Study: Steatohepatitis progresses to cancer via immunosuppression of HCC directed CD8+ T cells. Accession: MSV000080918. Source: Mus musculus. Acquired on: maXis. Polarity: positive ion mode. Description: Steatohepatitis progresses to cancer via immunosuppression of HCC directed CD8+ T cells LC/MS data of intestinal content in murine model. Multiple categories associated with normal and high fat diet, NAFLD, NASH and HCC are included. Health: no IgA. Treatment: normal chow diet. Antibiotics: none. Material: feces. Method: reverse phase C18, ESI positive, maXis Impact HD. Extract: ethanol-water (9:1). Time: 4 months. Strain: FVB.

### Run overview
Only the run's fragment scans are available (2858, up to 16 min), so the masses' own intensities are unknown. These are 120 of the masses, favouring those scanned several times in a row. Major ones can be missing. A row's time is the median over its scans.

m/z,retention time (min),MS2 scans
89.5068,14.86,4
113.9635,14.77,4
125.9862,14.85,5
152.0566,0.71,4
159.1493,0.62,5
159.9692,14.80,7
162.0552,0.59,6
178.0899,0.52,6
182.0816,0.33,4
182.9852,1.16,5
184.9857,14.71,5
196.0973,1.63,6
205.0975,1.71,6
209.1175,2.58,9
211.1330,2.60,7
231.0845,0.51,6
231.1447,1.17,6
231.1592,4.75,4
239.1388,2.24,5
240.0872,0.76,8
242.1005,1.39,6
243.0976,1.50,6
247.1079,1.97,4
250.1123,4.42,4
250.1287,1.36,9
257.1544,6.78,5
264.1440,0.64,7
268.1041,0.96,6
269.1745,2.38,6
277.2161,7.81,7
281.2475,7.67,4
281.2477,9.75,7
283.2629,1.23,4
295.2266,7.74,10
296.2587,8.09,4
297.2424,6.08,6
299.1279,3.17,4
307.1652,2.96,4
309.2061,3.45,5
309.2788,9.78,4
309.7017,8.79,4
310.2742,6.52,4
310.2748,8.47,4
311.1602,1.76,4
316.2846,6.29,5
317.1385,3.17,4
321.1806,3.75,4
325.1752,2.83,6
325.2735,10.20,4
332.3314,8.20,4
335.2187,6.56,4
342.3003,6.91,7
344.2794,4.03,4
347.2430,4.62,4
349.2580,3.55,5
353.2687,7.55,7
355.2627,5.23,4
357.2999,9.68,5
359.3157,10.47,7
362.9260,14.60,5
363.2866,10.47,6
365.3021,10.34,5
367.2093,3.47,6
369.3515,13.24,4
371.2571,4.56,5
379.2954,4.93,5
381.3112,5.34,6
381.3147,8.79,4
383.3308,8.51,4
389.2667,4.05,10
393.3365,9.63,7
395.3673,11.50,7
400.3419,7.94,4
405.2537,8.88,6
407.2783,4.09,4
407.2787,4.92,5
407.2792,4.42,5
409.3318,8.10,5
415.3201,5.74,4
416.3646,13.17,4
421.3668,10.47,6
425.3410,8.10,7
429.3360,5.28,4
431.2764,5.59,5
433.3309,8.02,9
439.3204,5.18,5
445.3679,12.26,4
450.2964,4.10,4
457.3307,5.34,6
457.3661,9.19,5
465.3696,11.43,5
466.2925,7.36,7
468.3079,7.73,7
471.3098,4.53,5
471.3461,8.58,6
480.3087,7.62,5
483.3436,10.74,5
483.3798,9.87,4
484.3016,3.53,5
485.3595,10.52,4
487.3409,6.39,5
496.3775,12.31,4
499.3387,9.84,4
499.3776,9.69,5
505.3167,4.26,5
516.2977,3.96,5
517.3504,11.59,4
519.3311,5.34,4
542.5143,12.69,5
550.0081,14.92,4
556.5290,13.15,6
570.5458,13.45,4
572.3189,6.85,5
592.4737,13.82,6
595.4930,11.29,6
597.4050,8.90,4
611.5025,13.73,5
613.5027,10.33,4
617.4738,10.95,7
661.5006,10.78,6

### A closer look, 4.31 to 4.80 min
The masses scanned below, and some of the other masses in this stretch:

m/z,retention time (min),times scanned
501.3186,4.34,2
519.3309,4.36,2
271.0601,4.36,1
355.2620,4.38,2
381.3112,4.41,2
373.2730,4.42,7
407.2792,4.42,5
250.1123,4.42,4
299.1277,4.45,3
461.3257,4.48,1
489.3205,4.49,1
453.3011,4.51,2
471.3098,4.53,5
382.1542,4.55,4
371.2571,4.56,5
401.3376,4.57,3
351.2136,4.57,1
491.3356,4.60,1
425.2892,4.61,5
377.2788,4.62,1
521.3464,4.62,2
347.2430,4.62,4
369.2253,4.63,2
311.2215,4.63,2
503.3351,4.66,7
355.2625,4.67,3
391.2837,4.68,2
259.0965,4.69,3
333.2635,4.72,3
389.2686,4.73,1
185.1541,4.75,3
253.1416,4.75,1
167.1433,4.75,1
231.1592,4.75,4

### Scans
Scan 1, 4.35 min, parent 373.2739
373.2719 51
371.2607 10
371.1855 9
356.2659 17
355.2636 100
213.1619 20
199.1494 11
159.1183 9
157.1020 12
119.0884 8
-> The ion is C24H37O3+. Estimated probability 1.00.
Annotated peaks: 157.1020: C12H13+ | 355.2636: C24H35O2+ loss of H2O | 373.2719: C24H37O3+ (precursor)

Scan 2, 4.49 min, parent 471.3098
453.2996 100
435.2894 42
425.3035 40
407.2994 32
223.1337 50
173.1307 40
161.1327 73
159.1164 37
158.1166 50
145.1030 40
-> The ion is C29H43O5+. Estimated probability 0.99.
Annotated peaks: 159.1164: C12H15+ | 161.1327: C12H17+ | 223.1337: C13H19O3+ | 425.3035: C28H41O3+ loss of CH2O2 | 435.2894: C29H39O3+ loss of 2 H2O | 453.2996: C29H41O4+ loss of H2O
Structure candidates for C29H42O5 [M+H]+, most likely first: C=C1C(O)C(O)CC2(C)C1CCC1(C)C2C2OC2C23OC(=O)C4(CCC(C)(C)CC42)CCC13C, p=20% | C=C1CCC23CCC4(C)C5(C)CCC6C(C)(CO)C(O)CCC6(C)C5C5OC5C4(OC2=O)C3C1, p=8% | ulmoidol, C=C1C(O)C(O)CC2(C)C1CCC1(C)C2C2OC2C23OC(=O)C4(CCC(C)C(C)C42)CCC13C, p=6% | something else, p=66%

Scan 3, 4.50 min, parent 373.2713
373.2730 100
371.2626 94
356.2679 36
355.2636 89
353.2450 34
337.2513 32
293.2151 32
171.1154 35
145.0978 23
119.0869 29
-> The ion is C22H38NaO3+. This scan alone may not settle the call.

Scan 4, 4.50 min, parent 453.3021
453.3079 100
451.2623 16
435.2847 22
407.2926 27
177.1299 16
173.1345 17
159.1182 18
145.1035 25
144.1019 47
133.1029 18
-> Fragments with one fitting formula: 144.1019 C7H14NO2+.

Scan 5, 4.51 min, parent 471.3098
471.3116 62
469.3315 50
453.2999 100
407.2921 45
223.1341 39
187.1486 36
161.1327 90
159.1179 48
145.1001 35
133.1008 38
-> The ion is C29H43O5+.

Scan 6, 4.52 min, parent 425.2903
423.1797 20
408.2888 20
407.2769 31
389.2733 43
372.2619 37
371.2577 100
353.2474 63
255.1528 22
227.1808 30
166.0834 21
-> Likely formula C24H40O6 ([M+H]+, ion C24H41O6+).

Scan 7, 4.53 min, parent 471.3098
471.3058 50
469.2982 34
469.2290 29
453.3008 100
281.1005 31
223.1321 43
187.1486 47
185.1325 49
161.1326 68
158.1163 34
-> The ion is C29H43O5+.

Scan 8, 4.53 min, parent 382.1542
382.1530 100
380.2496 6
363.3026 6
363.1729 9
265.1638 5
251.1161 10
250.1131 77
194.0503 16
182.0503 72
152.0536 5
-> Likely CSc1nc(NCC=C(C)C)c2ncn(C3OC(CO)C(O)C3O)c2n1 (C16H23N5O4S, [M+H]+). Estimated probability 0.71.
Annotated peaks: 152.0536: C8H10NS+ | 182.0503: C6H8N5S+ | 194.0503: C7H8N5S+ | 382.1530: C16H24N5O4S+ (precursor)
Structure candidates for C16H23N5O4S [M+H]+, most likely first: CSc1nc(NCC=C(C)C)c2ncn(C3OC(CO)C(O)C3O)c2n1, p=71% | something else, p=29%

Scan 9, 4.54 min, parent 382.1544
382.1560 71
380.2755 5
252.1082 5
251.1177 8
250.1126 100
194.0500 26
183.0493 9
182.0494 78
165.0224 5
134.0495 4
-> Likely CSc1nc(NCC=C(C)C)c2ncn(C3OC(CO)C(O)C3O)c2n1 (C16H23N5O4S, [M+H]+). Estimated probability 0.75. Class: Purine nucleosides.
Annotated peaks: 182.0494: C6H8N5S+ | 194.0500: C7H8N5S+ | 250.1126: C11H16N5S+ (*n1cnc2c(NCC=C(C)C)nc(SC)nc21) | 252.1082: C10H14N5O3+ | 382.1560: C16H24N5O4S+ (precursor)
Structure candidates for C16H23N5O4S [M+H]+, most likely first: CSc1nc(NCC=C(C)C)c2ncn(C3OC(CO)C(O)C3O)c2n1, p=75% | something else, p=25%

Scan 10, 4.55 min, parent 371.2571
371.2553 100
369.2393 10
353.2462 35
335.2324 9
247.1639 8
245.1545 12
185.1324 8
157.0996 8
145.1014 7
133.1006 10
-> Neutral losses: H2O to 353.2462. Fragments with one fitting formula: 145.1014 C11H13+, 133.1006 C10H13+.

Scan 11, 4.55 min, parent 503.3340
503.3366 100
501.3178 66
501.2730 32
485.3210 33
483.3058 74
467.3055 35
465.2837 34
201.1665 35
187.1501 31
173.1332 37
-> Ion formula probably C28H48NaO6+.

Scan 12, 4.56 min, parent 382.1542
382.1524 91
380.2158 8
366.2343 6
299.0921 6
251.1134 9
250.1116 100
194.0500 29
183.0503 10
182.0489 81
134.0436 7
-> Likely CSc1nc(NCC=C(C)C)c2ncn(C3OC(CO)C(O)C3O)c2n1 (C16H23N5O4S, [M+H]+). Estimated probability 0.74. Class: Purine nucleosides.
Annotated peaks: 194.0500: C7H8N5S+ | 250.1116: C11H16N5S+ (*n1cnc2c(NCC=C(C)C)nc(SC)nc21) | 382.1524: C16H24N5O4S+ (precursor)
Structure candidates for C16H23N5O4S [M+H]+, most likely first: CSc1nc(NCC=C(C)C)c2ncn(C3OC(CO)C(O)C3O)c2n1, p=74% | something else, p=26%

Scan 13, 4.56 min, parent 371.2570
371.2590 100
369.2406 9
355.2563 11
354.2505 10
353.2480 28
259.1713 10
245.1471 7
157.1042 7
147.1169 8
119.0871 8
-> The ion is C24H35O3+.

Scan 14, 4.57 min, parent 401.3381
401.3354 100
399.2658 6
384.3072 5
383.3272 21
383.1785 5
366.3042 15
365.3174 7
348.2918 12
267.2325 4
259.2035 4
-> The ion is C22H45N2O4+. This scan alone may not settle the call.

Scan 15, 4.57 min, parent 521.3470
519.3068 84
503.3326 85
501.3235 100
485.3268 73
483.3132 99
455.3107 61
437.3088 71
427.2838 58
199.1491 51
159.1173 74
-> Likely formula C30H48O7 ([M+H]+, ion C30H49O7+).

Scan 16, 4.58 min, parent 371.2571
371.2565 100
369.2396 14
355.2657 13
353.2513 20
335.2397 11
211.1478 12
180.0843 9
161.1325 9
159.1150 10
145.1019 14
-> Fragments with one fitting formula: 161.1325 C12H17+.

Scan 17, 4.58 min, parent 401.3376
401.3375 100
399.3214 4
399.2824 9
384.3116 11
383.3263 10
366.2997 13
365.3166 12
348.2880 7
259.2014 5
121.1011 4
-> The ion is C22H45N2O4+.

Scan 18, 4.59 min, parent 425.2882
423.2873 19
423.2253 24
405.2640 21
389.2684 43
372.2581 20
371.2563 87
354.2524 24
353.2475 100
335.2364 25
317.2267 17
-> Likely formula C24H40O6 ([M+H]+, ion C24H41O6+).

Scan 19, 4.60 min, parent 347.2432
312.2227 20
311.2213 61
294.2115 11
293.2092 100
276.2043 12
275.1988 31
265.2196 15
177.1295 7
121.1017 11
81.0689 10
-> Ion formula probably C18H35O6+. This scan alone may not settle the call.

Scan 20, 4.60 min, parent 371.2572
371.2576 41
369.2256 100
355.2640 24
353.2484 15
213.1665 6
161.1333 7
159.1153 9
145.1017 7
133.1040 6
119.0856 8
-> Ion formula probably C24H35O3+.

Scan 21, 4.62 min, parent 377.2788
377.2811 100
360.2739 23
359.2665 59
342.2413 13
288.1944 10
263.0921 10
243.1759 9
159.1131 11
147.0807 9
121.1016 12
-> Ion formula probably C22H37N2O3+. This scan alone may not settle the call.

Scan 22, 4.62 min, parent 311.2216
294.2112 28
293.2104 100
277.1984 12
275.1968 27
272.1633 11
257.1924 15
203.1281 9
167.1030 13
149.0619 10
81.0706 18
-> The ion is C18H31O4+. Estimated probability 0.95.
Annotated peaks: 81.0706: C6H9+ | 203.1281: C10H19O4+ | 293.2104: C18H29O3+ loss of H2O

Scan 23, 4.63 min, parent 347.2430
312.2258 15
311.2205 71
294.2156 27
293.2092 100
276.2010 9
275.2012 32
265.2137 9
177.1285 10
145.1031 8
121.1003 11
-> Ion formula probably C18H35O6+. This scan alone may not settle the call.

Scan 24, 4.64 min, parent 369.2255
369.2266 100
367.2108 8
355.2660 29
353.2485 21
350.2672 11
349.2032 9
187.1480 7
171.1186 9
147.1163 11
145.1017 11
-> The ion is C18H34NaO6+. Another ion of the same compound would help confirm this.

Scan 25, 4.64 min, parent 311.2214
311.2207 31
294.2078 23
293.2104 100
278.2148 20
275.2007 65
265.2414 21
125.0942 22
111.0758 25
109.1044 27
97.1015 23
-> Likely formula C18H30O4 ([M+H]+, ion C18H31O4+). Some main peaks are unassigned, so the spectrum may be mixed.

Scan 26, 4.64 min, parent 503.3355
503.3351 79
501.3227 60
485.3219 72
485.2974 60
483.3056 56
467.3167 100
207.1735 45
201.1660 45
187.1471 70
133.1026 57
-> Ion formula probably C30H47O6+.

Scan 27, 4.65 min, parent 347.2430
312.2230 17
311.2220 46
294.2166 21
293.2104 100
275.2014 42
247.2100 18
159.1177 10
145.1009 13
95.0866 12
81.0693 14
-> Likely formula C18H34O6 ([M+H]+, ion C18H35O6+). Estimated probability 0.81.
Annotated peaks: 81.0693: C6H9+ | 145.1009: C11H13+ | 159.1177: C12H15+ | 275.2014: C18H27O2+ | 293.2104: C18H29O3+ loss of 3 H2O | 311.2220: C18H31O4+ loss of 2 H2O
Structure candidates for C18H34O6 [M+H]+, most likely first: Phloionic acid, O=C(O)CCCCCCCC(O)C(O)CCCCCCCC(=O)O, p=38% | 13-(2,3-dihydroxycyclopentyl)-6,7-dihydroxytridecanoic acid, O=C(O)CCCCC(O)C(O)CCCCCCC1CCC(O)C1O, p=4% | 3,16-dihydroxyoctadecanedioic acid, O=C(O)CC(O)CCCCCCCCCCCCC(O)CC(=O)O, p=3% | something else, p=55%

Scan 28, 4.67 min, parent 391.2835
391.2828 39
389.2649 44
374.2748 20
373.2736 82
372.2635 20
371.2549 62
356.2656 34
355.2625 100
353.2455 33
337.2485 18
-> The ion is C24H39O4+. This scan alone may not settle the call.

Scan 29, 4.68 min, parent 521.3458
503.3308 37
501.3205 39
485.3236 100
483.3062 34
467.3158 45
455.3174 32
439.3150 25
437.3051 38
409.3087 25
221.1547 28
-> Ion formula probably C30H49O7+.

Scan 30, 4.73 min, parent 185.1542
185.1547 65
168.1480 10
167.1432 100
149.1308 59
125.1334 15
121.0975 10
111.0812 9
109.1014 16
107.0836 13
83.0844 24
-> The ion is C11H21O2+. This scan alone may not settle the call. Estimated probability 0.97.
Annotated peaks: 109.1014: C8H13+ loss of C3H8O2 | 111.0812: C7H11O+ loss of C4H10O | 125.1334: C9H17+ loss of C2H4O2 | 167.1432: C11H19O+ loss of H2O | 185.1547: C11H21O2+ (precursor)

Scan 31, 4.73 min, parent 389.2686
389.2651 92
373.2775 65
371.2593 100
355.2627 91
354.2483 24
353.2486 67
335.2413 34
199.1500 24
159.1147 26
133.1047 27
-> Neutral losses: H2O to 371.2593, 2 H2O to 353.2486. Tentative formulas, best first: C24H37O4+, score 0.83. Assuming C24H37O4+: fragment formulas: 371.2593 C24H35O3+, 353.2486 C24H33O2+.

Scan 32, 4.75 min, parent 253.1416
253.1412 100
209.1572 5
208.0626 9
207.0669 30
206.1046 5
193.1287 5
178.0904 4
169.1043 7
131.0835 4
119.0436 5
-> The ion is C12H22NaO4+. Another ion of the same compound would help confirm this.

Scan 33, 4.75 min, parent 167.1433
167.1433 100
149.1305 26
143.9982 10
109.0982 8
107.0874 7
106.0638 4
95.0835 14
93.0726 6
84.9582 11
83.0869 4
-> Likely formula C11H18O ([M+H]+, ion C11H19O+).

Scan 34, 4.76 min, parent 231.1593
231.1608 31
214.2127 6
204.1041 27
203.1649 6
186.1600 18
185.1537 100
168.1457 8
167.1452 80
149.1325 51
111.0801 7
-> Likely formula C12H22O4 ([M+H]+, ion C12H23O4+). Estimated probability 0.91.
Annotated peaks: 111.0801: C7H11O+ | 149.1325: C11H17+ | 185.1537: C11H21O2+ loss of CH2O2 | 203.1649: C11H23O3+ loss of CO | 231.1608: C12H23O4+ (precursor)

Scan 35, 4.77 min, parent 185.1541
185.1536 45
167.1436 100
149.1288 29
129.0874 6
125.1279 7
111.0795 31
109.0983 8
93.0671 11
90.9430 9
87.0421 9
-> Likely formula C11H20O2 ([M+H]+, ion C11H21O2+). Estimated probability 0.91.
Annotated peaks: 111.0795: C7H11O+ loss of C4H10O | 167.1436: C11H19O+ loss of H2O | 185.1536: C11H21O2+ (precursor)
Structure candidates for C11H20O2 [M+H]+, most likely first: CCCCCCC1(C)CCC(=O)O1, p=27% | delta-Undecalactone, CCCCCCC1CCCC(=O)O1, p=13% | 9-Methyldecano-4-lactone, CC(C)CCCCC1CCC(=O)O1, p=5% | gamma-Undecalactone, CCCCCCCC1CCC(=O)O1, p=3% | something else, p=52%

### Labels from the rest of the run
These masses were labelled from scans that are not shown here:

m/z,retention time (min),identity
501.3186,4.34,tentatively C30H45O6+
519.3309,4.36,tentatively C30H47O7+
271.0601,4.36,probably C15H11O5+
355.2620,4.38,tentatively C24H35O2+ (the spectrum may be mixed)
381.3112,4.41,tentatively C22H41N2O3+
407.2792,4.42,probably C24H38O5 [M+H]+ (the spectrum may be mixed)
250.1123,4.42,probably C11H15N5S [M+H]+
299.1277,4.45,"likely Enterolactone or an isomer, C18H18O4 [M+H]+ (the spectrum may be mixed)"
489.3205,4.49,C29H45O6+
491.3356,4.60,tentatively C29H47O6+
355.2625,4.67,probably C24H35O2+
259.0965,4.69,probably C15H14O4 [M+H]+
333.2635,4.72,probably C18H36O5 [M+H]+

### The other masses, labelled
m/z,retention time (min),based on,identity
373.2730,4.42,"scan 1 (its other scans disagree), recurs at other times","C24H37O3+ (perhaps background, or a peak's tail)"
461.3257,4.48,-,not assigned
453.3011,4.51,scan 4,not assigned
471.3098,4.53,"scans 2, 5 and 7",C29H43O5+
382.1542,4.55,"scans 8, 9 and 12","likely CSc1nc(NCC=C(C)C)c2ncn(C3OC(CO)C(O)C3O)c2n1, C16H23N5O4S [M+H]+"
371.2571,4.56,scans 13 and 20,probably C24H35O3+
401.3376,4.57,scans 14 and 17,probably C22H45N2O4+
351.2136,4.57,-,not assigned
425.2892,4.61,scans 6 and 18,probably C24H40O6 [M+H]+
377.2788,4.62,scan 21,tentatively C22H37N2O3+
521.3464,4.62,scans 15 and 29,probably C30H48O7 [M+H]+
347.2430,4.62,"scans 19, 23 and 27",probably C18H34O6 [M+H]+
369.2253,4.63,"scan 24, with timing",probably [M+Na]+ of the molecule that gives 347.2430 (C18H34O6)
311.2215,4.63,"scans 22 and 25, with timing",probably [M+H-2H2O]+ of the molecule that gives 347.2430 (C18H34O6)
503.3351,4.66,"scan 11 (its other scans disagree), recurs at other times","tentatively C28H48NaO6+ (perhaps background, or a peak's tail)"
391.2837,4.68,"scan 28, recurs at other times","probably C24H39O4+ (perhaps background, or a peak's tail)"
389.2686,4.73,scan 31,not assigned
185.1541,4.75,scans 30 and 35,probably C11H20O2 [M+H]+
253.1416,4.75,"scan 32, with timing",probably [M+Na]+ of the molecule that gives 231.1592 (C12H22O4)
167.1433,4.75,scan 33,probably C11H18O [M+H]+
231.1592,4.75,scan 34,probably C12H22O4 [M+H]+

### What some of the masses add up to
- At 4.62 min, 3 masses probably come from one molecule, C18H34O6: 347.2430 [M+H]+, 369.2253 [M+Na]+ and 311.2215 [M+H-2H2O]+.
- At 4.75 min, 2 masses probably come from one molecule, C12H22O4: 231.1592 [M+H]+ and 253.1416 [M+Na]+.